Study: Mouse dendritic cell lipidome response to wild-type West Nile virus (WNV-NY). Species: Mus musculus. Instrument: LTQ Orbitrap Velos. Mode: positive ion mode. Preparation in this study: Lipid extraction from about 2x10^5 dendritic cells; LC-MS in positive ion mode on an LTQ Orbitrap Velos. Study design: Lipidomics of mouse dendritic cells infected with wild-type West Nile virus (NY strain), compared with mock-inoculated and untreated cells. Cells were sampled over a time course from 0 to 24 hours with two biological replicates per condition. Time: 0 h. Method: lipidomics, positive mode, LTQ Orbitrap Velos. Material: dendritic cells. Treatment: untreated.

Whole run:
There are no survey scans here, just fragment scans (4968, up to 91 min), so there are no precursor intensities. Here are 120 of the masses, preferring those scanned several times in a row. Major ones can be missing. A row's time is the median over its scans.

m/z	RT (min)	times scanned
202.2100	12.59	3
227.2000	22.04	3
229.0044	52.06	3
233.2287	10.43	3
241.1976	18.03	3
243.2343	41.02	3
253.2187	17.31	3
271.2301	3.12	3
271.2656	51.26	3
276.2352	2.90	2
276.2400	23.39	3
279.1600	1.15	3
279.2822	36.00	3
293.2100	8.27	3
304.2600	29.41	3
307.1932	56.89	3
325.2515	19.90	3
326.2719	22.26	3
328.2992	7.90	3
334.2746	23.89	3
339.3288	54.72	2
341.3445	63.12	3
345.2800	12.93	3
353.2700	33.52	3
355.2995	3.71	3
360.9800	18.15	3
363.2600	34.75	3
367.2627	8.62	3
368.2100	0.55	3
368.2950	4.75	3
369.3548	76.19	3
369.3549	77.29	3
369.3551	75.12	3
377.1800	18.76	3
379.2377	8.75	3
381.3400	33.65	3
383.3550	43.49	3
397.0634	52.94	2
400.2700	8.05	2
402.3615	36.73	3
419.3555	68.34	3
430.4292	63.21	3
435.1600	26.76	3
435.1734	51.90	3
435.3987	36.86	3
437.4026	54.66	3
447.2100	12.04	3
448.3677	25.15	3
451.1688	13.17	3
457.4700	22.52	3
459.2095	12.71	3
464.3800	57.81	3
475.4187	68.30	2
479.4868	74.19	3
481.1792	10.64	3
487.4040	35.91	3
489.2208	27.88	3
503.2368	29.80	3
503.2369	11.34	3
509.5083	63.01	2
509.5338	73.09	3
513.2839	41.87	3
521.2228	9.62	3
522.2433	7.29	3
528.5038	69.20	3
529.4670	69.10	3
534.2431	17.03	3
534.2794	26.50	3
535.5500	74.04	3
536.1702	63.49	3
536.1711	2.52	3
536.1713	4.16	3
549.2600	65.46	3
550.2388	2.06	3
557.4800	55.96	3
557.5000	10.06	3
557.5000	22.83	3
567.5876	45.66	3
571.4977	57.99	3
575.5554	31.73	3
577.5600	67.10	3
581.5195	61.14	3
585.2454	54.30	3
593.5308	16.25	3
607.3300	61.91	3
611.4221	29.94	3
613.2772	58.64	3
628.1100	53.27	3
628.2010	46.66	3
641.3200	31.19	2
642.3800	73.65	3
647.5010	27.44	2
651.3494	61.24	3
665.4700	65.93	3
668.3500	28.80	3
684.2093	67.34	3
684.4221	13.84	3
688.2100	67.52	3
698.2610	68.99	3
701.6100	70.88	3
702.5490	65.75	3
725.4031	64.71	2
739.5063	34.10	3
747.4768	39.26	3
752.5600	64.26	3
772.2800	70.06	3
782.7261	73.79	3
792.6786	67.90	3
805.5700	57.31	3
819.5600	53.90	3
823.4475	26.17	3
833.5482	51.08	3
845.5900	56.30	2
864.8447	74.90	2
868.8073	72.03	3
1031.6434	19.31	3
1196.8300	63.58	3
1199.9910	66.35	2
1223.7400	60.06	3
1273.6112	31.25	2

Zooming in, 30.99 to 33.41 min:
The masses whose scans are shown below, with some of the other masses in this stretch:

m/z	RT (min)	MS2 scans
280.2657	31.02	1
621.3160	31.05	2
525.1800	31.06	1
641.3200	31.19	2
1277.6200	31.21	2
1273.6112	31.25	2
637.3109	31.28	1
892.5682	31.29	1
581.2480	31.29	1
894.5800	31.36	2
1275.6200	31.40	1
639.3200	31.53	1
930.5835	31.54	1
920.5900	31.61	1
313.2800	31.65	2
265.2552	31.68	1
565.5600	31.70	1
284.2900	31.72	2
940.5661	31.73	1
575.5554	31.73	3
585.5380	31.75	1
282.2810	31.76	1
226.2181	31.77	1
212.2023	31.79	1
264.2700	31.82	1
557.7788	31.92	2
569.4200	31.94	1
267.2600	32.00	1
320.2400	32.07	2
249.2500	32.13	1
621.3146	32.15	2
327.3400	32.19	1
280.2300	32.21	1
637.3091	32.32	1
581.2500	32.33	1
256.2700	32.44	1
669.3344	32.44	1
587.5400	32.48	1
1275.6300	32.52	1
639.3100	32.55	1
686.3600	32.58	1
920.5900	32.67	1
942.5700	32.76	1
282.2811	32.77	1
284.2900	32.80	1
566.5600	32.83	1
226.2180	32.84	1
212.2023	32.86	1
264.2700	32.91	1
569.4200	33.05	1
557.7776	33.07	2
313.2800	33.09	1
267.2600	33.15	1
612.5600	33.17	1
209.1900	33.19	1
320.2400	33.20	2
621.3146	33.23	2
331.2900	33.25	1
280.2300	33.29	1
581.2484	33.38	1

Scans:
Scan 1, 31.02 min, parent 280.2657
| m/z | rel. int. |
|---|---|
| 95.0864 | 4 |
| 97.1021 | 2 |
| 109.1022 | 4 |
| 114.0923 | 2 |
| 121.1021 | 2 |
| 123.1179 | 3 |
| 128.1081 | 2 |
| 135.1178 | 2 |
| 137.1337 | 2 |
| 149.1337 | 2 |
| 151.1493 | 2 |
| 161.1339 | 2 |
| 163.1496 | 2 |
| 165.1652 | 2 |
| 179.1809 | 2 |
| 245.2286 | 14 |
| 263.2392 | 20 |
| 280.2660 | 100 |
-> Composition C18H34NO+; not identified further. (p = 1.00).
Annotated peaks: 95.0864 = C7H11+; 97.1021 = C7H13+; 109.1022 = C8H13+; 114.0923 = C6H12NO+; 121.1021 = C9H13+; 123.1179 = C9H15+; 128.1081 = C7H14NO+; 135.1178 = C10H15+; 137.1337 = C10H17+; 149.1337 = C11H17+; 151.1493 = C11H19+; 163.1496 = C12H19+; 165.1652 = C12H21+; 179.1809 = C13H23+; 245.2286 = C18H29+ (H2O + NH3 lost); 263.2392 = C18H31O+ (NH3 lost); 280.2660 = precursor

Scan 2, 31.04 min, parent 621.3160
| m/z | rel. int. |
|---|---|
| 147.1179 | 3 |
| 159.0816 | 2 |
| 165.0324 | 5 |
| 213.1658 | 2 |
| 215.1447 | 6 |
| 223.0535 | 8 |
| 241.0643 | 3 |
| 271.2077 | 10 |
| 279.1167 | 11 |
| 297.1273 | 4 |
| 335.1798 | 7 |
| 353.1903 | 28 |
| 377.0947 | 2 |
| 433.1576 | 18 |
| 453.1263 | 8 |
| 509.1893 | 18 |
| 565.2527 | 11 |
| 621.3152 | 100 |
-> Likely formula C33H50O7P2 ([M+H]+, ion C33H51O7P2+). (p = 0.84).
Possible structures for C33H50O7P2 [M+H]+ (probability): 0.08 CC(C)(C)c1ccc(OP2(=O)OCC3(CO2)COP(=O)(c2ccc(C(C)(C)C)cc2C(C)(C)C)OC3)c(C(C)(C)C)c1 (in silico); 0.08 CC(C)(C)c1ccc(OP2OCC3(CO2)COP(=O)(Oc2ccc(C(C)(C)C)cc2C(C)(C)C)OC3)c(C(C)(C)C)c1; 0.84 other
Annotated peaks: 147.1179 = C11H15+; 159.0816 = C11H11O+; 165.0324 = C5H10O4P+; 213.1658 = C16H21+; 215.1447 = C15H19O+; 223.0535 = C11H12O3P+; 241.0643 = C11H14O4P+; 271.2077 = C19H27O+; 279.1167 = C15H20O3P+; 297.1273 = C15H22O4P+; 335.1798 = C19H28O3P+; 353.1903 = C19H30O4P+; 377.0947 = C15H23O7P2+; 433.1576 = C19H31O7P2+; 453.1263 = C21H27O7P2+; 509.1893 = C25H35O7P2+; 565.2527 = C29H43O7P2+ (C4H8 lost); 621.3152 = precursor

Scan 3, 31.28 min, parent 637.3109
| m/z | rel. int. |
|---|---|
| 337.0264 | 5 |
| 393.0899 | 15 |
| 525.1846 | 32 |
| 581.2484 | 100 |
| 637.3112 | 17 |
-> Precursor loses C4H8 to 581.2484. Formula candidates: C33H51O8P2+, score 0.30. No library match.

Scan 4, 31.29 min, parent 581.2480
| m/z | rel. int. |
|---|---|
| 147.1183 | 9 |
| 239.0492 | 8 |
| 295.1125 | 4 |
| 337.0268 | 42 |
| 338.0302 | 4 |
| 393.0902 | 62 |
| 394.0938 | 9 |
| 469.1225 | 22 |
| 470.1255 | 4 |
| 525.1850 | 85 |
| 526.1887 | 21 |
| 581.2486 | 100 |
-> Precursor loses C4H8 to 525.1850. By mass alone: 147.1183 C11H15+. No confident formula. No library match.

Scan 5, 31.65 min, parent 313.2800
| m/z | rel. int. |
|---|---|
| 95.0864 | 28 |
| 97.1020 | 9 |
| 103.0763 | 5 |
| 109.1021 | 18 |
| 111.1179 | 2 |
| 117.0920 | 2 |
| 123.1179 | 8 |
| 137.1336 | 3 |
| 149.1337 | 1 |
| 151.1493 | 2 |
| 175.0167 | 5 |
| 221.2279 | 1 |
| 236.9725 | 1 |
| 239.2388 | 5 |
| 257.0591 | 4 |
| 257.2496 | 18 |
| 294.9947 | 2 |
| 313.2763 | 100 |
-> By mass alone: 111.1179 C8H15+, 109.1021 C8H13+, 103.0763 C5H11O2+, 97.1020 C7H13+, 95.0864 C7H11+. No confident formula. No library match.

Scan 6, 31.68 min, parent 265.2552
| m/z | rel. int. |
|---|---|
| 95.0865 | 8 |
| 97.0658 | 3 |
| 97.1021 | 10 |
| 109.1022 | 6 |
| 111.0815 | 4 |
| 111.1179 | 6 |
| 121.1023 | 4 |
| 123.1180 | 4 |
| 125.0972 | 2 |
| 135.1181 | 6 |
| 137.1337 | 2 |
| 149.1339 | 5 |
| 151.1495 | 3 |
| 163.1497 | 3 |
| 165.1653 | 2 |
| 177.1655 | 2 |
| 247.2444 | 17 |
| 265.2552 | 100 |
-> Composition C18H33O+; not identified further. (p = 1.00). Class: Fatty Acyls. May be an in-source fragment.
Annotated peaks: 95.0865 = C7H11+; 97.0658 = C6H9O+; 97.1021 = C7H13+; 109.1022 = C8H13+; 111.0815 = C7H11O+; 111.1179 = C8H15+; 121.1023 = C9H13+; 123.1180 = C9H15+; 125.0972 = C8H13O+; 135.1181 = C10H15+; 137.1337 = C10H17+; 149.1339 = C11H17+; 151.1495 = C11H19+; 163.1497 = C12H19+; 165.1653 = C12H21+; 177.1655 = C13H21+ (C5H12O lost); 247.2444 = C18H31+ (H2O lost); 265.2552 = precursor

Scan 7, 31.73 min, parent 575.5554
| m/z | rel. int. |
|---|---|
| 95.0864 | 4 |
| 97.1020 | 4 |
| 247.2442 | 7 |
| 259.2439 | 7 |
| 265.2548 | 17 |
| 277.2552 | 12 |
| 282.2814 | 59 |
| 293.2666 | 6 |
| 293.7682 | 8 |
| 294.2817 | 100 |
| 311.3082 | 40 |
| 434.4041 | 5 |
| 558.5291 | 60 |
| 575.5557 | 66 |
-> Composition C37H71N2O2+; not identified further. (p = 0.94).
Annotated peaks: 95.0864 = C7H11+; 97.1020 = C7H13+; 247.2442 = C18H31+; 259.2439 = C19H31+; 265.2548 = C18H33O+; 277.2552 = C19H33O+; 282.2814 = C18H36NO+; 294.2817 = C19H36NO+; 311.3082 = C19H39N2O+; 434.4041 = C28H52NO2+; 558.5291 = C37H68NO2+ (NH3 lost); 575.5557 = precursor

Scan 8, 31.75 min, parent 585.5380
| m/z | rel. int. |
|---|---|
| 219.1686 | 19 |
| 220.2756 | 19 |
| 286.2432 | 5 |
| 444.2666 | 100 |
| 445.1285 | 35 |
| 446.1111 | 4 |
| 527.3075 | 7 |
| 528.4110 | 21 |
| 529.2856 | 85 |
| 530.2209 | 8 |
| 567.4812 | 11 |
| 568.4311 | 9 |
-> Composition C36H70N2NaO2+; not identified further. This ion alone may not settle the call. Some main peaks are unassigned, so the spectrum may be mixed.

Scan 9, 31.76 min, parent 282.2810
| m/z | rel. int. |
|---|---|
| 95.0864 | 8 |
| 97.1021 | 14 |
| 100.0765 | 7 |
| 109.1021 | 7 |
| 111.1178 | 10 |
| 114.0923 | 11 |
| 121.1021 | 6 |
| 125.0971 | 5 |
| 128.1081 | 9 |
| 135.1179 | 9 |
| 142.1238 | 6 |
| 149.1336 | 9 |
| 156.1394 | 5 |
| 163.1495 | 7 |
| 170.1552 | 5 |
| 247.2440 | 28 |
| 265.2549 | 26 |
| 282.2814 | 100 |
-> Composition C18H36NO+; not identified further. (p = 1.00). Class: Fatty Acyls.
Annotated peaks: 95.0864 = C7H11+; 97.1021 = C7H13+; 100.0765 = C5H10NO+; 109.1021 = C8H13+; 111.1178 = C8H15+; 114.0923 = C6H12NO+; 121.1021 = C9H13+; 125.0971 = C8H13O+; 128.1081 = C7H14NO+; 135.1179 = C10H15+; 142.1238 = C8H16NO+; 149.1336 = C11H17+; 156.1394 = C9H18NO+; 170.1552 = C10H20NO+; 247.2440 = C18H31+ (H2O + NH3 lost); 265.2549 = C18H33O+ (NH3 lost); 282.2814 = precursor

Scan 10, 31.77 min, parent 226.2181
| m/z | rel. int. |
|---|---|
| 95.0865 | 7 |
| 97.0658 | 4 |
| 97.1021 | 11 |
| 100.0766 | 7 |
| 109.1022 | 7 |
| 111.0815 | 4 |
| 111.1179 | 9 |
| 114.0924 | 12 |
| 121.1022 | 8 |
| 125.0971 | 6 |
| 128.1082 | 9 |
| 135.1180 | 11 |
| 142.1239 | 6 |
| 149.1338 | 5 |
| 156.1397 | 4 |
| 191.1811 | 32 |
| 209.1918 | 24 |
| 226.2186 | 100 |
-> Composition C14H28NO+; not identified further. (p = 0.92). Class: Fatty Acyls.
Annotated peaks: 95.0865 = C7H11+; 97.0658 = C6H9O+; 97.1021 = C7H13+; 100.0766 = C5H10NO+; 109.1022 = C8H13+; 111.0815 = C7H11O+; 111.1179 = C8H15+; 114.0924 = C6H12NO+; 121.1022 = C9H13+; 125.0971 = C8H13O+; 128.1082 = C7H14NO+ (C7H14 lost); 142.1239 = C8H16NO+ (C6H12 lost); 149.1338 = C11H17+; 156.1397 = C9H18NO+ (C5H10 lost); 191.1811 = C14H23+ (H2O + NH3 lost); 209.1918 = C14H25O+ (NH3 lost); 226.2186 = precursor

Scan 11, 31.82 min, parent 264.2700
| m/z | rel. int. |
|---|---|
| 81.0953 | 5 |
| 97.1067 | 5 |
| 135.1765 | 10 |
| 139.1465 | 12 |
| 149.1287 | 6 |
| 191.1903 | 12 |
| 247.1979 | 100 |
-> Best ion formula, uncertain: C18H34N+. A better scan would help confirm this. Some main peaks are unassigned, so the spectrum may be mixed.

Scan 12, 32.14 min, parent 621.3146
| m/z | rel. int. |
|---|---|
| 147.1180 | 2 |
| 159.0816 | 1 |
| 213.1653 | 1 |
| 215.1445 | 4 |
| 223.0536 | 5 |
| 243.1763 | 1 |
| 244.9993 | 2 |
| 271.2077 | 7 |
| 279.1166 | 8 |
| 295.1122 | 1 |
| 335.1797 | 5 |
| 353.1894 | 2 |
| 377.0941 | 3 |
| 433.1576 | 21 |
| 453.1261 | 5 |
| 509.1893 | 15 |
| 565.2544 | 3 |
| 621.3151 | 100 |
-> Likely formula C33H50O7P2 ([M+H]+, ion C33H51O7P2+). (p = 0.95). Class: Benzene and substituted derivatives.
Annotated peaks: 147.1180 = C11H15+; 159.0816 = C11H11O+; 213.1653 = C16H21+; 215.1445 = C15H19O+; 223.0536 = C11H12O3P+; 243.1763 = C17H23O+; 244.9993 = C5H11O7P2+; 271.2077 = C19H27O+; 279.1166 = C15H20O3P+; 295.1122 = C15H20O4P+; 335.1797 = C19H28O3P+; 353.1894 = C19H30O4P+; 377.0941 = C15H23O7P2+; 433.1576 = C19H31O7P2+; 453.1261 = C21H27O7P2+; 509.1893 = C25H35O7P2+; 565.2544 = C29H43O7P2+ (C4H8 lost); 621.3151 = precursor

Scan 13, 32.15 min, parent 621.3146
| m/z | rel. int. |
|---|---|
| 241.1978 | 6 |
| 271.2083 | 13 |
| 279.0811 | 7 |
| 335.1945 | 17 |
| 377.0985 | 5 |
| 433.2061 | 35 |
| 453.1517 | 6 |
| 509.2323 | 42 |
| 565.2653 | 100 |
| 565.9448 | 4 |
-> Composition C33H51O7P2+; not identified further. A better scan would help confirm this.

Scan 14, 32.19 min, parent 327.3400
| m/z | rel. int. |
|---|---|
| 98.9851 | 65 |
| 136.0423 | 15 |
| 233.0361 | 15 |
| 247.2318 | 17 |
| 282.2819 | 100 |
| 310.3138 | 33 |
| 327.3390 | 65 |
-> Best ion formula, uncertain: C20H43N2O+. A better scan would help confirm this. (p = 0.69).
Annotated peaks: 282.2819 = C18H36NO+ (C2H7N lost); 310.3138 = C20H40NO+ (NH3 lost); 327.3390 = precursor

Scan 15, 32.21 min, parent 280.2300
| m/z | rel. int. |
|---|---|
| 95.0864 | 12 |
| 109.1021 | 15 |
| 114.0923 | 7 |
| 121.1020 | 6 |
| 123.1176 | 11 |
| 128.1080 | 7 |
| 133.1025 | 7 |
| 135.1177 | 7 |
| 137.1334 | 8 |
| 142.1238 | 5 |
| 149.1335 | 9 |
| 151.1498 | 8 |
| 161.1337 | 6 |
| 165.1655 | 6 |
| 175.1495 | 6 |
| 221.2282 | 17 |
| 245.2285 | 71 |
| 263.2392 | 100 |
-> By mass alone: 165.1655 C12H21+, 161.1337 C12H17+, 151.1498 C11H19+, 149.1335 C11H17+, 142.1238 C8H16NO+, 137.1334 C10H17+, 133.1025 C10H13+, 128.1080 C7H14NO+, 114.0923 C6H12NO+, 109.1021 C8H13+. No confident formula. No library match.

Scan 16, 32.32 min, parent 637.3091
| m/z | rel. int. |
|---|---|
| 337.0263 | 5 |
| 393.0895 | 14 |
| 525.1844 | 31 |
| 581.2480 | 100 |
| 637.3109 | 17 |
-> Formula candidates: C33H49O10S+, score 0.10. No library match.

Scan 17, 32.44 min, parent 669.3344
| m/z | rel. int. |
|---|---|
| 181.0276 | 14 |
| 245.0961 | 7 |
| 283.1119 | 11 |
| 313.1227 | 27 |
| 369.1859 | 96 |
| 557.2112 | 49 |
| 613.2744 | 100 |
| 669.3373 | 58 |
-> Formula candidates: C41H46N2NaO5+, score 0.17. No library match.

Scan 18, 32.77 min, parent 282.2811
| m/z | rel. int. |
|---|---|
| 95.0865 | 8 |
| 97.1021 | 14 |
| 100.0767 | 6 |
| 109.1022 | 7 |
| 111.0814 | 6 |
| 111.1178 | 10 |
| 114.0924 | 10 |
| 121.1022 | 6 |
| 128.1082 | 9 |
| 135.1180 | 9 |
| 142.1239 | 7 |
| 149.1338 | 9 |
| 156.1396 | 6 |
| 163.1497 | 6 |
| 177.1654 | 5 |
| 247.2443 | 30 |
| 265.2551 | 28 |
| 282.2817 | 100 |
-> Tentatively the lipid FA 18:1 amide (C18H35NO, [M+H]+). (p = 0.53).
Annotated peaks: 95.0865 = C7H11+; 97.1021 = C7H13+; 100.0767 = C5H10NO+; 109.1022 = C8H13+; 111.0814 = C7H11O+; 111.1178 = C8H15+; 114.0924 = C6H12NO+; 121.1022 = C9H13+; 128.1082 = C7H14NO+; 135.1180 = C10H15+; 142.1239 = C8H16NO+; 149.1338 = C11H17+; 156.1396 = C9H18NO+; 247.2443 = C18H31+ (H2O + NH3 lost); 265.2551 = C18H33O+ (NH3 lost); 282.2817 = precursor

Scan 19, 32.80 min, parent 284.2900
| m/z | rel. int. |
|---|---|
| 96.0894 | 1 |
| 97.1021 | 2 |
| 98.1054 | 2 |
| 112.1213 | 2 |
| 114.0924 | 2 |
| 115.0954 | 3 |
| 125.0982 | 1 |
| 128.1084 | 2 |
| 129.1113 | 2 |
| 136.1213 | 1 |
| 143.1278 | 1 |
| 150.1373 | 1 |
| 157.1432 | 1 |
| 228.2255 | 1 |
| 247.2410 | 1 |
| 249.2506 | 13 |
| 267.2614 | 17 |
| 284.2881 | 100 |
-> No confident formula. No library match.

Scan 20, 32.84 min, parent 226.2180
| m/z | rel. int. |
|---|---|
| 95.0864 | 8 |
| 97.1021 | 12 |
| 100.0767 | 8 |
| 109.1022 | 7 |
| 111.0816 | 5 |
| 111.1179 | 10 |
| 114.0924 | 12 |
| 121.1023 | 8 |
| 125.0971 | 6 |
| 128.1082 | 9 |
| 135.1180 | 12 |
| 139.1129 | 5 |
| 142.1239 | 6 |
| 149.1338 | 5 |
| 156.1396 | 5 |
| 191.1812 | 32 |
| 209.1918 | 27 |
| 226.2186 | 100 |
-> Composition C14H28NO+; not identified further. (p = 0.92). Class: Fatty Acyls.
Annotated peaks: 95.0864 = C7H11+; 97.1021 = C7H13+; 100.0767 = C5H10NO+; 109.1022 = C8H13+; 111.0816 = C7H11O+; 111.1179 = C8H15+; 114.0924 = C6H12NO+; 121.1023 = C9H13+; 125.0971 = C8H13O+; 128.1082 = C7H14NO+ (C7H14 lost); 139.1129 = C9H15O+ (C5H13N lost); 142.1239 = C8H16NO+ (C6H12 lost); 149.1338 = C11H17+; 156.1396 = C9H18NO+ (C5H10 lost); 191.1812 = C14H23+ (H2O + NH3 lost); 209.1918 = C14H25O+ (NH3 lost); 226.2186 = precursor

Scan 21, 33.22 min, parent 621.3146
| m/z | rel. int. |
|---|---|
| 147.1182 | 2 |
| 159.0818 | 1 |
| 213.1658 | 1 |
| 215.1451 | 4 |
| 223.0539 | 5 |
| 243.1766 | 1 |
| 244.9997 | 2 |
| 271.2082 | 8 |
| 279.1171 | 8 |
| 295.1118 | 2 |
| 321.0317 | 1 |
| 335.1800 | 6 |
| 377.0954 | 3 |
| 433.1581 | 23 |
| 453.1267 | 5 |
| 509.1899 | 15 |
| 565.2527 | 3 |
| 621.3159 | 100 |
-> Likely formula C33H50O7P2 ([M+H]+, ion C33H51O7P2+). (p = 0.95).
Annotated peaks: 147.1182 = C11H15+; 159.0818 = C11H11O+; 213.1658 = C16H21+; 215.1451 = C15H19O+; 223.0539 = C11H12O3P+; 243.1766 = C17H23O+; 244.9997 = C5H11O7P2+; 271.2082 = C19H27O+; 279.1171 = C15H20O3P+; 295.1118 = C15H20O4P+; 321.0317 = C11H15O7P2+; 335.1800 = C19H28O3P+; 377.0954 = C15H23O7P2+; 433.1581 = C19H31O7P2+; 453.1267 = C21H27O7P2+; 509.1899 = C25H35O7P2+; 565.2527 = C29H43O7P2+ (C4H8 lost); 621.3159 = precursor

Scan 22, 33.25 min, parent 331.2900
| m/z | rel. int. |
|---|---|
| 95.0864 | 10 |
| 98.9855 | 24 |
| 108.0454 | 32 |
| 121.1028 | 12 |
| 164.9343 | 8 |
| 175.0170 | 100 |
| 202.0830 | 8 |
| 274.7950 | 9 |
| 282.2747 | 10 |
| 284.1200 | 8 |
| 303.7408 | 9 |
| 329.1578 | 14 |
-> By mass alone: 121.1028 C9H13+, 108.0454 C6H6NO+, 95.0864 C7H11+. No confident formula. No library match.

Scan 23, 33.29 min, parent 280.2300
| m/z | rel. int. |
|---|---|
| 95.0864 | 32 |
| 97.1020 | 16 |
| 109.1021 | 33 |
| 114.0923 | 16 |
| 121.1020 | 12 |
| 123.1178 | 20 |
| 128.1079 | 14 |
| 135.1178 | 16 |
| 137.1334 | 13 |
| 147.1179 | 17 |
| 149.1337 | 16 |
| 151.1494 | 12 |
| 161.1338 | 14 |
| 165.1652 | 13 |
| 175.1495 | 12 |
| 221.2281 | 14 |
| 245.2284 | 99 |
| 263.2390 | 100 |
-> By mass alone: 165.1652 C12H21+, 161.1338 C12H17+, 151.1494 C11H19+, 149.1337 C11H17+, 147.1179 C11H15+, 137.1334 C10H17+, 135.1178 C10H15+, 128.1079 C7H14NO+, 123.1178 C9H15+, 114.0923 C6H12NO+. No confident formula. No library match.

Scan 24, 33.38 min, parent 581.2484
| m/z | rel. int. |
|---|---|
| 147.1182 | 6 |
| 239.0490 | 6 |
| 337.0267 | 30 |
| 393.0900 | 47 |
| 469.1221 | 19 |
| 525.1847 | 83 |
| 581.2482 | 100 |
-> Precursor loses C4H8 to 525.1847. By mass alone: 147.1182 C11H15+. No confident formula. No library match.

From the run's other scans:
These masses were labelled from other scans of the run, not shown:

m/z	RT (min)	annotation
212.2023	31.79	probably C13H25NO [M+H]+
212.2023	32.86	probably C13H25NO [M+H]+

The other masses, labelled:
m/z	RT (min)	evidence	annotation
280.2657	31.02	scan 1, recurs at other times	C18H34NO+ (perhaps background, or a peak's tail)
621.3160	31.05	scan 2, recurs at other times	probably C33H50O7P2 [M+H]+ (perhaps background, or a peak's tail)
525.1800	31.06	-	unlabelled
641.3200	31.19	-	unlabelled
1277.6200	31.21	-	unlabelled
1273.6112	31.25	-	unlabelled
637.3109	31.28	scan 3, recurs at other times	unlabelled (perhaps background, or a peak's tail)
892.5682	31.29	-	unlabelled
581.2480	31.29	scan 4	unlabelled
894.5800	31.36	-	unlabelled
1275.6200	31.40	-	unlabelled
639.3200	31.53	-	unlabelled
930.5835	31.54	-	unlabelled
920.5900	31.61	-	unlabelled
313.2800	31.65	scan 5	unlabelled
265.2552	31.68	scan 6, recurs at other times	C18H33O+ (perhaps background, or a peak's tail)
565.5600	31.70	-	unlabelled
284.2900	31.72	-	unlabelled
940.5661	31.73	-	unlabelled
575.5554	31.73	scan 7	C37H71N2O2+
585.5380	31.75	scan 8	probably C36H70N2NaO2+ (the spectrum may be mixed)
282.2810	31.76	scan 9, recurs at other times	C18H36NO+ (perhaps background, or a peak's tail)
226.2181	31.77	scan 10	C14H28NO+
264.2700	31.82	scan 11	tentatively C18H34N+ (the spectrum may be mixed)
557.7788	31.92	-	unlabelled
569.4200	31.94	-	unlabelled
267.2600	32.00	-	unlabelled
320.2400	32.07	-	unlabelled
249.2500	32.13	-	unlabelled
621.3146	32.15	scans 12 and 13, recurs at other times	probably C33H50O7P2 [M+H]+ (perhaps background, or a peak's tail)
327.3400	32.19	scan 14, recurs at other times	tentatively C20H43N2O+ (perhaps background, or a peak's tail)
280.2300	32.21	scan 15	unlabelled
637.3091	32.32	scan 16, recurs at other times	unlabelled (perhaps background, or a peak's tail)
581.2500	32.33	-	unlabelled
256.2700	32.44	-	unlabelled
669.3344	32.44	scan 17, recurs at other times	unlabelled (perhaps background, or a peak's tail)
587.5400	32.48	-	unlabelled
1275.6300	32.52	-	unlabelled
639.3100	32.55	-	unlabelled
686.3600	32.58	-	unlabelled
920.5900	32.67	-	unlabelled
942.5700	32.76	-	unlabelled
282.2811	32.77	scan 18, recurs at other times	tentatively FA 18:1 amide, C18H35NO [M+H]+, usually a lab contaminant (perhaps background, or a peak's tail)
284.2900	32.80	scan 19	unlabelled
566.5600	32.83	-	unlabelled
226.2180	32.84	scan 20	C14H28NO+
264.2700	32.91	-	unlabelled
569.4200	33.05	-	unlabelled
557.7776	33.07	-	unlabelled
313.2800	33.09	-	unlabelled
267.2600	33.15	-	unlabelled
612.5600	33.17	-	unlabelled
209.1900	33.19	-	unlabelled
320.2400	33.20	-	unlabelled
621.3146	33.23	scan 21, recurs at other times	probably C33H50O7P2 [M+H]+ (perhaps background, or a peak's tail)
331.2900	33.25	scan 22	unlabelled
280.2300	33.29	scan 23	unlabelled
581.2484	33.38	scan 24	unlabelled